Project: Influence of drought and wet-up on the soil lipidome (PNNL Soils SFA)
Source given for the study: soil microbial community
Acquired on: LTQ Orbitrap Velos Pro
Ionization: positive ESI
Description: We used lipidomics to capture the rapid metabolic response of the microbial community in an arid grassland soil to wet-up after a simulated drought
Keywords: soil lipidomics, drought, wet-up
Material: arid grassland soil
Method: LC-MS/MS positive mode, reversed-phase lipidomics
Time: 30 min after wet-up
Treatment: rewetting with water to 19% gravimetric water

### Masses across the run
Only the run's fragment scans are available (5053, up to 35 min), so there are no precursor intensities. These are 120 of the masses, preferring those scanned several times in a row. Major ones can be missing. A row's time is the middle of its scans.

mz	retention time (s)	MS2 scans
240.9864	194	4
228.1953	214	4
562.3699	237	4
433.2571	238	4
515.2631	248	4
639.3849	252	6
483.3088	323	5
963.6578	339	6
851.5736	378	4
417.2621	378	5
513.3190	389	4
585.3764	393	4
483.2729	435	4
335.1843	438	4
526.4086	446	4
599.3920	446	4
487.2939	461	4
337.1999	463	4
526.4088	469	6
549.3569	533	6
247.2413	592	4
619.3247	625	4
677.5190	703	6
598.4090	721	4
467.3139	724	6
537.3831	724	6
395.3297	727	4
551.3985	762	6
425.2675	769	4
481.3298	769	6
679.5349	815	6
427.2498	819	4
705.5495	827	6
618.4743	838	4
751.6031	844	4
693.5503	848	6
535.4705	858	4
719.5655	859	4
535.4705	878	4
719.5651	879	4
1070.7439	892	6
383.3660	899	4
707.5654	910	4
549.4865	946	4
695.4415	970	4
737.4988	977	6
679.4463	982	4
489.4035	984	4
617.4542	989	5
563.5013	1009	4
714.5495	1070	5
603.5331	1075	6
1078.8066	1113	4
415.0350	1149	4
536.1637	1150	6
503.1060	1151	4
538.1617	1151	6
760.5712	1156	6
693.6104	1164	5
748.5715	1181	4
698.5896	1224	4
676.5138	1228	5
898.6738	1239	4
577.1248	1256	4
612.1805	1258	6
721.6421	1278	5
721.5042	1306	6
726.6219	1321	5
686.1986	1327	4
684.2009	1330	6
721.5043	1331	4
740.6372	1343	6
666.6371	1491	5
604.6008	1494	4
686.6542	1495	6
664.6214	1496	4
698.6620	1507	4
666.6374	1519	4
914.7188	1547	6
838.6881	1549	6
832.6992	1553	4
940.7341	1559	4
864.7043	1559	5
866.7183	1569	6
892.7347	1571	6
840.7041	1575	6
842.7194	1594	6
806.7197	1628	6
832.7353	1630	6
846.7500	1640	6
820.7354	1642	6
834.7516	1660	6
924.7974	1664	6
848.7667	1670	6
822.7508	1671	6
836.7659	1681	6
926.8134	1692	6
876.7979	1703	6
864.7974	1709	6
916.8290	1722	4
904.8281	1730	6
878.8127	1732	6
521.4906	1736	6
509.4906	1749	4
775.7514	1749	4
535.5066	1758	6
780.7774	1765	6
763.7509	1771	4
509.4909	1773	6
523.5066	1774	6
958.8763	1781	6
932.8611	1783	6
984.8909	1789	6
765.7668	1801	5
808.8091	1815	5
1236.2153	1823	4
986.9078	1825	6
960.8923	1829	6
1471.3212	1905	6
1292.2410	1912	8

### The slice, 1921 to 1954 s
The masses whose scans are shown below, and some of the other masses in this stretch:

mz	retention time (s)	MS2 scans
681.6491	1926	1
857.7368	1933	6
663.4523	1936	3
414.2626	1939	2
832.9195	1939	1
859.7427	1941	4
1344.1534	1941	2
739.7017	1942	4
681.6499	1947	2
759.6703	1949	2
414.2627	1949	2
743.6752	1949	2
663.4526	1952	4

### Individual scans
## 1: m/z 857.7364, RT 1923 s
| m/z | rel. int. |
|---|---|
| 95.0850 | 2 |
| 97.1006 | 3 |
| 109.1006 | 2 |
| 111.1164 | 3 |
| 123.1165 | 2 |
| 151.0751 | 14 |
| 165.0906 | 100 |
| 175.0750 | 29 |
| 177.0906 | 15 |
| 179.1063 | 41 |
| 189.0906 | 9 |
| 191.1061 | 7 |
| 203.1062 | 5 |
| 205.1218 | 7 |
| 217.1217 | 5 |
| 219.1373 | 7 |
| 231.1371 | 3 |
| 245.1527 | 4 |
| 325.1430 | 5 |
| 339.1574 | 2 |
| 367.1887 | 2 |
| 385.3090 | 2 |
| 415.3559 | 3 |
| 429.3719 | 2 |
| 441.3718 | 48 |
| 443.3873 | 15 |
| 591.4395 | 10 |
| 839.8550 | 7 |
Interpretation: Low-mass fragments fit 165.0906 C10H13O2+, 151.0751 C9H11O2+. Formula: undetermined. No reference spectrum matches.

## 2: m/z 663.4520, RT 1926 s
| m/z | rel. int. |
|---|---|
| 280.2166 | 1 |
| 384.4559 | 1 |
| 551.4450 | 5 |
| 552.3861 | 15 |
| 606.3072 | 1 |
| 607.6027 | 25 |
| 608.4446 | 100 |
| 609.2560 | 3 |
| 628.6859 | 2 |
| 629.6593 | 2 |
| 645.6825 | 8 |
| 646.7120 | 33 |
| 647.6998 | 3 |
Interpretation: Composition C42H64O4P+; not identified further. A better scan would help confirm this. Some main peaks are unassigned, so the spectrum may be mixed.

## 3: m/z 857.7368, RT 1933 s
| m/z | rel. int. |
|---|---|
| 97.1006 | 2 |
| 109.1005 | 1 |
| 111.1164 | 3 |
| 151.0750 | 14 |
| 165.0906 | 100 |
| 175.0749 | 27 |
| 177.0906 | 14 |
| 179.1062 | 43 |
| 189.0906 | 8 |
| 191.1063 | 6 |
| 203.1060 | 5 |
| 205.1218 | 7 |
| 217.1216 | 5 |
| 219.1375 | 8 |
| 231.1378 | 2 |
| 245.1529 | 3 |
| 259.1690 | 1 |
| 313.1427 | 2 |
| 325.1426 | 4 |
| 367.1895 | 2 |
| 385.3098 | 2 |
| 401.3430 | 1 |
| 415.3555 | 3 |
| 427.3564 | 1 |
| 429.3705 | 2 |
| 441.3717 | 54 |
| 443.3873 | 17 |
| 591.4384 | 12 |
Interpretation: Low-mass fragments fit 165.0906 C10H13O2+, 151.0750 C9H11O2+. Formula: undetermined. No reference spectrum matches.

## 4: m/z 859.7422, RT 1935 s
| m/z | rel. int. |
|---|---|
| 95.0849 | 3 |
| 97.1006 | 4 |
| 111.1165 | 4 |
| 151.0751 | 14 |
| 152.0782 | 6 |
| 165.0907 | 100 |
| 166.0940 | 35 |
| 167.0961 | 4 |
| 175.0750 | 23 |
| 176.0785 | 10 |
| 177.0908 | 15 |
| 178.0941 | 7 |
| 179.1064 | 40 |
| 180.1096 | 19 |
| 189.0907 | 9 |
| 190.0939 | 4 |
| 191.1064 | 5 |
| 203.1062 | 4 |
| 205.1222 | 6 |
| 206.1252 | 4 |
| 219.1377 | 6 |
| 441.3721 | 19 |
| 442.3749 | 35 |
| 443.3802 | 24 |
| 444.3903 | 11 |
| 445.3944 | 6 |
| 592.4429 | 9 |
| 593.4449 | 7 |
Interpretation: Low-mass fragments fit 165.0907 C10H13O2+, 151.0751 C9H11O2+. Formula: undetermined. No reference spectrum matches.

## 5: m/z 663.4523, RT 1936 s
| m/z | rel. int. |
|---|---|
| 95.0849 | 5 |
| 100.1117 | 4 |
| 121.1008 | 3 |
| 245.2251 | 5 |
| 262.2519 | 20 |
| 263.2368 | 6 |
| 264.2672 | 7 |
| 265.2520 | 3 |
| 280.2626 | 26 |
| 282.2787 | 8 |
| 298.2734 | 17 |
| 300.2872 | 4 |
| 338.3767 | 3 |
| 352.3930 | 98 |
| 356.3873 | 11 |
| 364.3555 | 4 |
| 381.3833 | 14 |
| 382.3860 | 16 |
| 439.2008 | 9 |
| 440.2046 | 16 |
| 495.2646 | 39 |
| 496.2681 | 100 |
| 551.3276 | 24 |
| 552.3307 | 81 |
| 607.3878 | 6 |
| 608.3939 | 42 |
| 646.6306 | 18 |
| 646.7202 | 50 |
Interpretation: Composition C42H64O4P+; not identified further. Some main peaks are unassigned, so the spectrum may be mixed.

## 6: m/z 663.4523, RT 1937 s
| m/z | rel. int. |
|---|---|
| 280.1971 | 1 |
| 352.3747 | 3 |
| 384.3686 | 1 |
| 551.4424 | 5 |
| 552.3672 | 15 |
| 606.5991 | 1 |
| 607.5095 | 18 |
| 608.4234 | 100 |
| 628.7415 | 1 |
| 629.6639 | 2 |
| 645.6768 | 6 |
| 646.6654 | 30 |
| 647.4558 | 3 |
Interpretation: Composition C42H64O4P+; not identified further. A better scan would help confirm this.

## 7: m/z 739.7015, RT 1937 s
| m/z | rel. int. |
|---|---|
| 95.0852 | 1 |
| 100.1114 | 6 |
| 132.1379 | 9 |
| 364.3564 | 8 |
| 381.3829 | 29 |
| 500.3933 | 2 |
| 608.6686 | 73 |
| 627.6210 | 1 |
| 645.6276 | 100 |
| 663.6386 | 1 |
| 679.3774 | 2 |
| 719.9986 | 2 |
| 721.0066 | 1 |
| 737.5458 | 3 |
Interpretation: Low-mass fragments fit 132.1379 C7H18NO+, 100.1114 C6H14N+. Formula: undetermined. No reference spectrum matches.

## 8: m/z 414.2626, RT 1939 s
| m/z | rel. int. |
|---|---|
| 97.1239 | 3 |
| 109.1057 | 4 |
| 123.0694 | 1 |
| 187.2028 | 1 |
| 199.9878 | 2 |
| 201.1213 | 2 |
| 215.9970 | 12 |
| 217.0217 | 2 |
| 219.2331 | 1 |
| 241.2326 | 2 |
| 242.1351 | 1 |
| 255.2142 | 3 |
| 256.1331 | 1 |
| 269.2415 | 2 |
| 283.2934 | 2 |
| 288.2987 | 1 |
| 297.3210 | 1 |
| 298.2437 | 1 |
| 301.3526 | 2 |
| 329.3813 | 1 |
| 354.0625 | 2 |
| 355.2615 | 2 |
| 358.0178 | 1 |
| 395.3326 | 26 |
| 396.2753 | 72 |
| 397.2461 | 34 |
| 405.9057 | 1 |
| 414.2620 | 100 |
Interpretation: Composition C25H36NO4+; not identified further. A better scan would help confirm this. Some main peaks are unassigned, so the spectrum may be mixed.

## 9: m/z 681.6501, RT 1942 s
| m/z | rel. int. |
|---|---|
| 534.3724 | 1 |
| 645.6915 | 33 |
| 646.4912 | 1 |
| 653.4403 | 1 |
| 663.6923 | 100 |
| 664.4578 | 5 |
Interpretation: Likely inorganic or metal-containing ion. Estimated probability 0.65.

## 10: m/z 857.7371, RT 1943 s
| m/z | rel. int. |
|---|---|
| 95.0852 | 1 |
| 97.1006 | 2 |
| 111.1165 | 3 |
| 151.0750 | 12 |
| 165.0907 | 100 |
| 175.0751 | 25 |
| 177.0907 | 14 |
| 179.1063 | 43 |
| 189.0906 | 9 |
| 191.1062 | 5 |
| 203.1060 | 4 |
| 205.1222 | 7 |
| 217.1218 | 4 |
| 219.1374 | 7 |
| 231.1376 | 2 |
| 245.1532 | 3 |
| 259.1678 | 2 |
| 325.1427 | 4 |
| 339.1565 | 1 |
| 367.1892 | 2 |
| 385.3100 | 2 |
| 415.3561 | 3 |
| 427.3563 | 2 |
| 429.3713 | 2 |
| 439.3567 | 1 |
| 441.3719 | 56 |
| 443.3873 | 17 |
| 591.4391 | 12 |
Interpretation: Low-mass fragments fit 165.0907 C10H13O2+, 151.0750 C9H11O2+. Formula: undetermined. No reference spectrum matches.

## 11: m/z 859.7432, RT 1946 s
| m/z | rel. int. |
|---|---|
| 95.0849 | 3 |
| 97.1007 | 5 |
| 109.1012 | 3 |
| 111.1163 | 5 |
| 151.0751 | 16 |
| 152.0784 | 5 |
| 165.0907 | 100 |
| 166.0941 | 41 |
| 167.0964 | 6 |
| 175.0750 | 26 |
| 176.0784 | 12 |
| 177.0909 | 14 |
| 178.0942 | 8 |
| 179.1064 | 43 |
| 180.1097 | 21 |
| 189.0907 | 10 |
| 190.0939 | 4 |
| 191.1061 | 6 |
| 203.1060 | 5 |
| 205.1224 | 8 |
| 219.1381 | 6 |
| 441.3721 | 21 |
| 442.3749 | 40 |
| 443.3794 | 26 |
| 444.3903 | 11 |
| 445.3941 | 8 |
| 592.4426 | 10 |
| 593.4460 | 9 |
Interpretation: Low-mass fragments fit 165.0907 C10H13O2+, 151.0751 C9H11O2+, 111.1163 C8H15+. Formula: undetermined. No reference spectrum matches.

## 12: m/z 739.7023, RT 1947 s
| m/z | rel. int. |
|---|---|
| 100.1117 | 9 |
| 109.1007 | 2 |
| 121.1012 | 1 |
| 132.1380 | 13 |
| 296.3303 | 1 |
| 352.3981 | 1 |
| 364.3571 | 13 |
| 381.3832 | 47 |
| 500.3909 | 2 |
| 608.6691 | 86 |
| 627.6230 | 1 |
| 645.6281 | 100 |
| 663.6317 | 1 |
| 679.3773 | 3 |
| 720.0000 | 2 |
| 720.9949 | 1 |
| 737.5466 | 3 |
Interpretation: Ranked ion formulas (unconfirmed): C49H91N2O2+ 0.60. If C49H91N2O2+: peaks explained: 645.6281 C42H81N2O2+, 608.6691 C41H86NO+, 381.3832 C24H49N2O+, 364.3571 C24H46NO+, 132.1380 C7H18NO+, 100.1117 C6H14N+. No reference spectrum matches.

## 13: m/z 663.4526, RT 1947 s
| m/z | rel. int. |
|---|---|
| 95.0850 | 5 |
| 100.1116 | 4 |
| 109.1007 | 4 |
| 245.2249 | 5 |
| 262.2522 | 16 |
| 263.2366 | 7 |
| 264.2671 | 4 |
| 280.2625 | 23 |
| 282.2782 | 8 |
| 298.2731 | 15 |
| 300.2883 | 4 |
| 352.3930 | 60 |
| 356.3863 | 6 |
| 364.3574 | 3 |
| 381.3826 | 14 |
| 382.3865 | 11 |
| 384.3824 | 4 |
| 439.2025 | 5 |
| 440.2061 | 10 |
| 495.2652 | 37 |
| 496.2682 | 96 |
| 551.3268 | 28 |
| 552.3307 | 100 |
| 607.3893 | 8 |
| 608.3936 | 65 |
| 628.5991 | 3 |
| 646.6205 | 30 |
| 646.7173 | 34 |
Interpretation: Composition C42H64O4P+; not identified further. Some main peaks are unassigned, so the spectrum may be mixed.

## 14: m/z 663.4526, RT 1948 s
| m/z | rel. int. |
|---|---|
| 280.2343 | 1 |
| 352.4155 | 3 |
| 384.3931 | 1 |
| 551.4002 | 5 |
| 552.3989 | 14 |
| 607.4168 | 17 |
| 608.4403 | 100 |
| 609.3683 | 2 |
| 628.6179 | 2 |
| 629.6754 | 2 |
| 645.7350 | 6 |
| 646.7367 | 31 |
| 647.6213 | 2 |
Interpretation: Composition C42H64O4P+; not identified further. A better scan would help confirm this.

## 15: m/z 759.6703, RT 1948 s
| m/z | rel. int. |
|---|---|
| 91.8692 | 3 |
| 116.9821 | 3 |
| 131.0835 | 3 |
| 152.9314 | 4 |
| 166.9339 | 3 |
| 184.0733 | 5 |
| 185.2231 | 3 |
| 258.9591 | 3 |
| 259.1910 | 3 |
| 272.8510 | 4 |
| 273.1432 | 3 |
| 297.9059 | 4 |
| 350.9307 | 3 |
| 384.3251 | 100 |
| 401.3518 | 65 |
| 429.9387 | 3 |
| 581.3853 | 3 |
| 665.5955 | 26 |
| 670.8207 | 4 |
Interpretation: Ranked ion formulas (unconfirmed): C44H92N2O5P+ 0.19. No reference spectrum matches.

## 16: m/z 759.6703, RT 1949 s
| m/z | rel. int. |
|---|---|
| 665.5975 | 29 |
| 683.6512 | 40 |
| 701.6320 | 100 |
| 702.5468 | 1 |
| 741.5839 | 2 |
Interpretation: Ranked ion formulas (unconfirmed): C44H92N2O5P+ 0.11. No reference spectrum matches.

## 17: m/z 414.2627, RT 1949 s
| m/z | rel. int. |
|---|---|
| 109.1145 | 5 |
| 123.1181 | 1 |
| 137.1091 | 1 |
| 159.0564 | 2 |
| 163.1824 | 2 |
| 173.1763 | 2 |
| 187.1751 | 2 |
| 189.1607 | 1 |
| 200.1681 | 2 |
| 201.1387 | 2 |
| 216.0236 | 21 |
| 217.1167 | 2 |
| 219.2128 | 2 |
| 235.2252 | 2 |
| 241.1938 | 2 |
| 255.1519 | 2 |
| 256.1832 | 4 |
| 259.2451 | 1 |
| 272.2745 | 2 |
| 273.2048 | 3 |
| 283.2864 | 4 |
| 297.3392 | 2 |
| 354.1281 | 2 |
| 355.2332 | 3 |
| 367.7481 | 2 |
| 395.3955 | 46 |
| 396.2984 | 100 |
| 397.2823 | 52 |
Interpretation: Composition C25H36NO4+; not identified further. A better scan would help confirm this. Some main peaks are unassigned, so the spectrum may be mixed.

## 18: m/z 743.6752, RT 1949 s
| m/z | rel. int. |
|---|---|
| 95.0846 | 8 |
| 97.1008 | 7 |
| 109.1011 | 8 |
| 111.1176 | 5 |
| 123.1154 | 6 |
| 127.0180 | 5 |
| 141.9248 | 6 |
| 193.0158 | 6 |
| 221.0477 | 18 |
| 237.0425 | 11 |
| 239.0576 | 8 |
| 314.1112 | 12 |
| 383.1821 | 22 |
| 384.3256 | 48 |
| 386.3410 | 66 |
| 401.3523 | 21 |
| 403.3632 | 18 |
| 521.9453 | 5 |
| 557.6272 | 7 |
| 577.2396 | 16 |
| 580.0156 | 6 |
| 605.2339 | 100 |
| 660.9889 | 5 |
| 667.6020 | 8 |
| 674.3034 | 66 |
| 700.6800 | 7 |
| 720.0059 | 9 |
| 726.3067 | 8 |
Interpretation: Ion formula probably C49H88N2NaO+. A better scan would help confirm this.

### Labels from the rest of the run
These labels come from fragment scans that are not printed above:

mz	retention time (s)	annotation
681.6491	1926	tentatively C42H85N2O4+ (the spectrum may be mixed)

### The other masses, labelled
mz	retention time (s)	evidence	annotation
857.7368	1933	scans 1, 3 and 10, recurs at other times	not assigned (perhaps background, or a peak's tail)
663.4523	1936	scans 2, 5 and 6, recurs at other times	probably C42H64O4P+ (the spectrum may be mixed) (perhaps background, or a peak's tail)
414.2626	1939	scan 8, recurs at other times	probably C25H36NO4+ (the spectrum may be mixed) (perhaps background, or a peak's tail)
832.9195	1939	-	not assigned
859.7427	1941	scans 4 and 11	not assigned
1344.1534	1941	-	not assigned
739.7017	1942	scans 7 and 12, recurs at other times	not assigned (perhaps background, or a peak's tail)
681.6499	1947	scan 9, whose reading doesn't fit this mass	not assigned
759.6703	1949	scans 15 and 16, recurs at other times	not assigned (perhaps background, or a peak's tail)
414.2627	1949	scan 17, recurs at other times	probably C25H36NO4+ (the spectrum may be mixed) (perhaps background, or a peak's tail)
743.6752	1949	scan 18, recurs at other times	tentatively C49H88N2NaO+ (perhaps background, or a peak's tail)
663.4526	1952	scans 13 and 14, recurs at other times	probably C42H64O4P+ (the spectrum may be mixed) (perhaps background, or a peak's tail)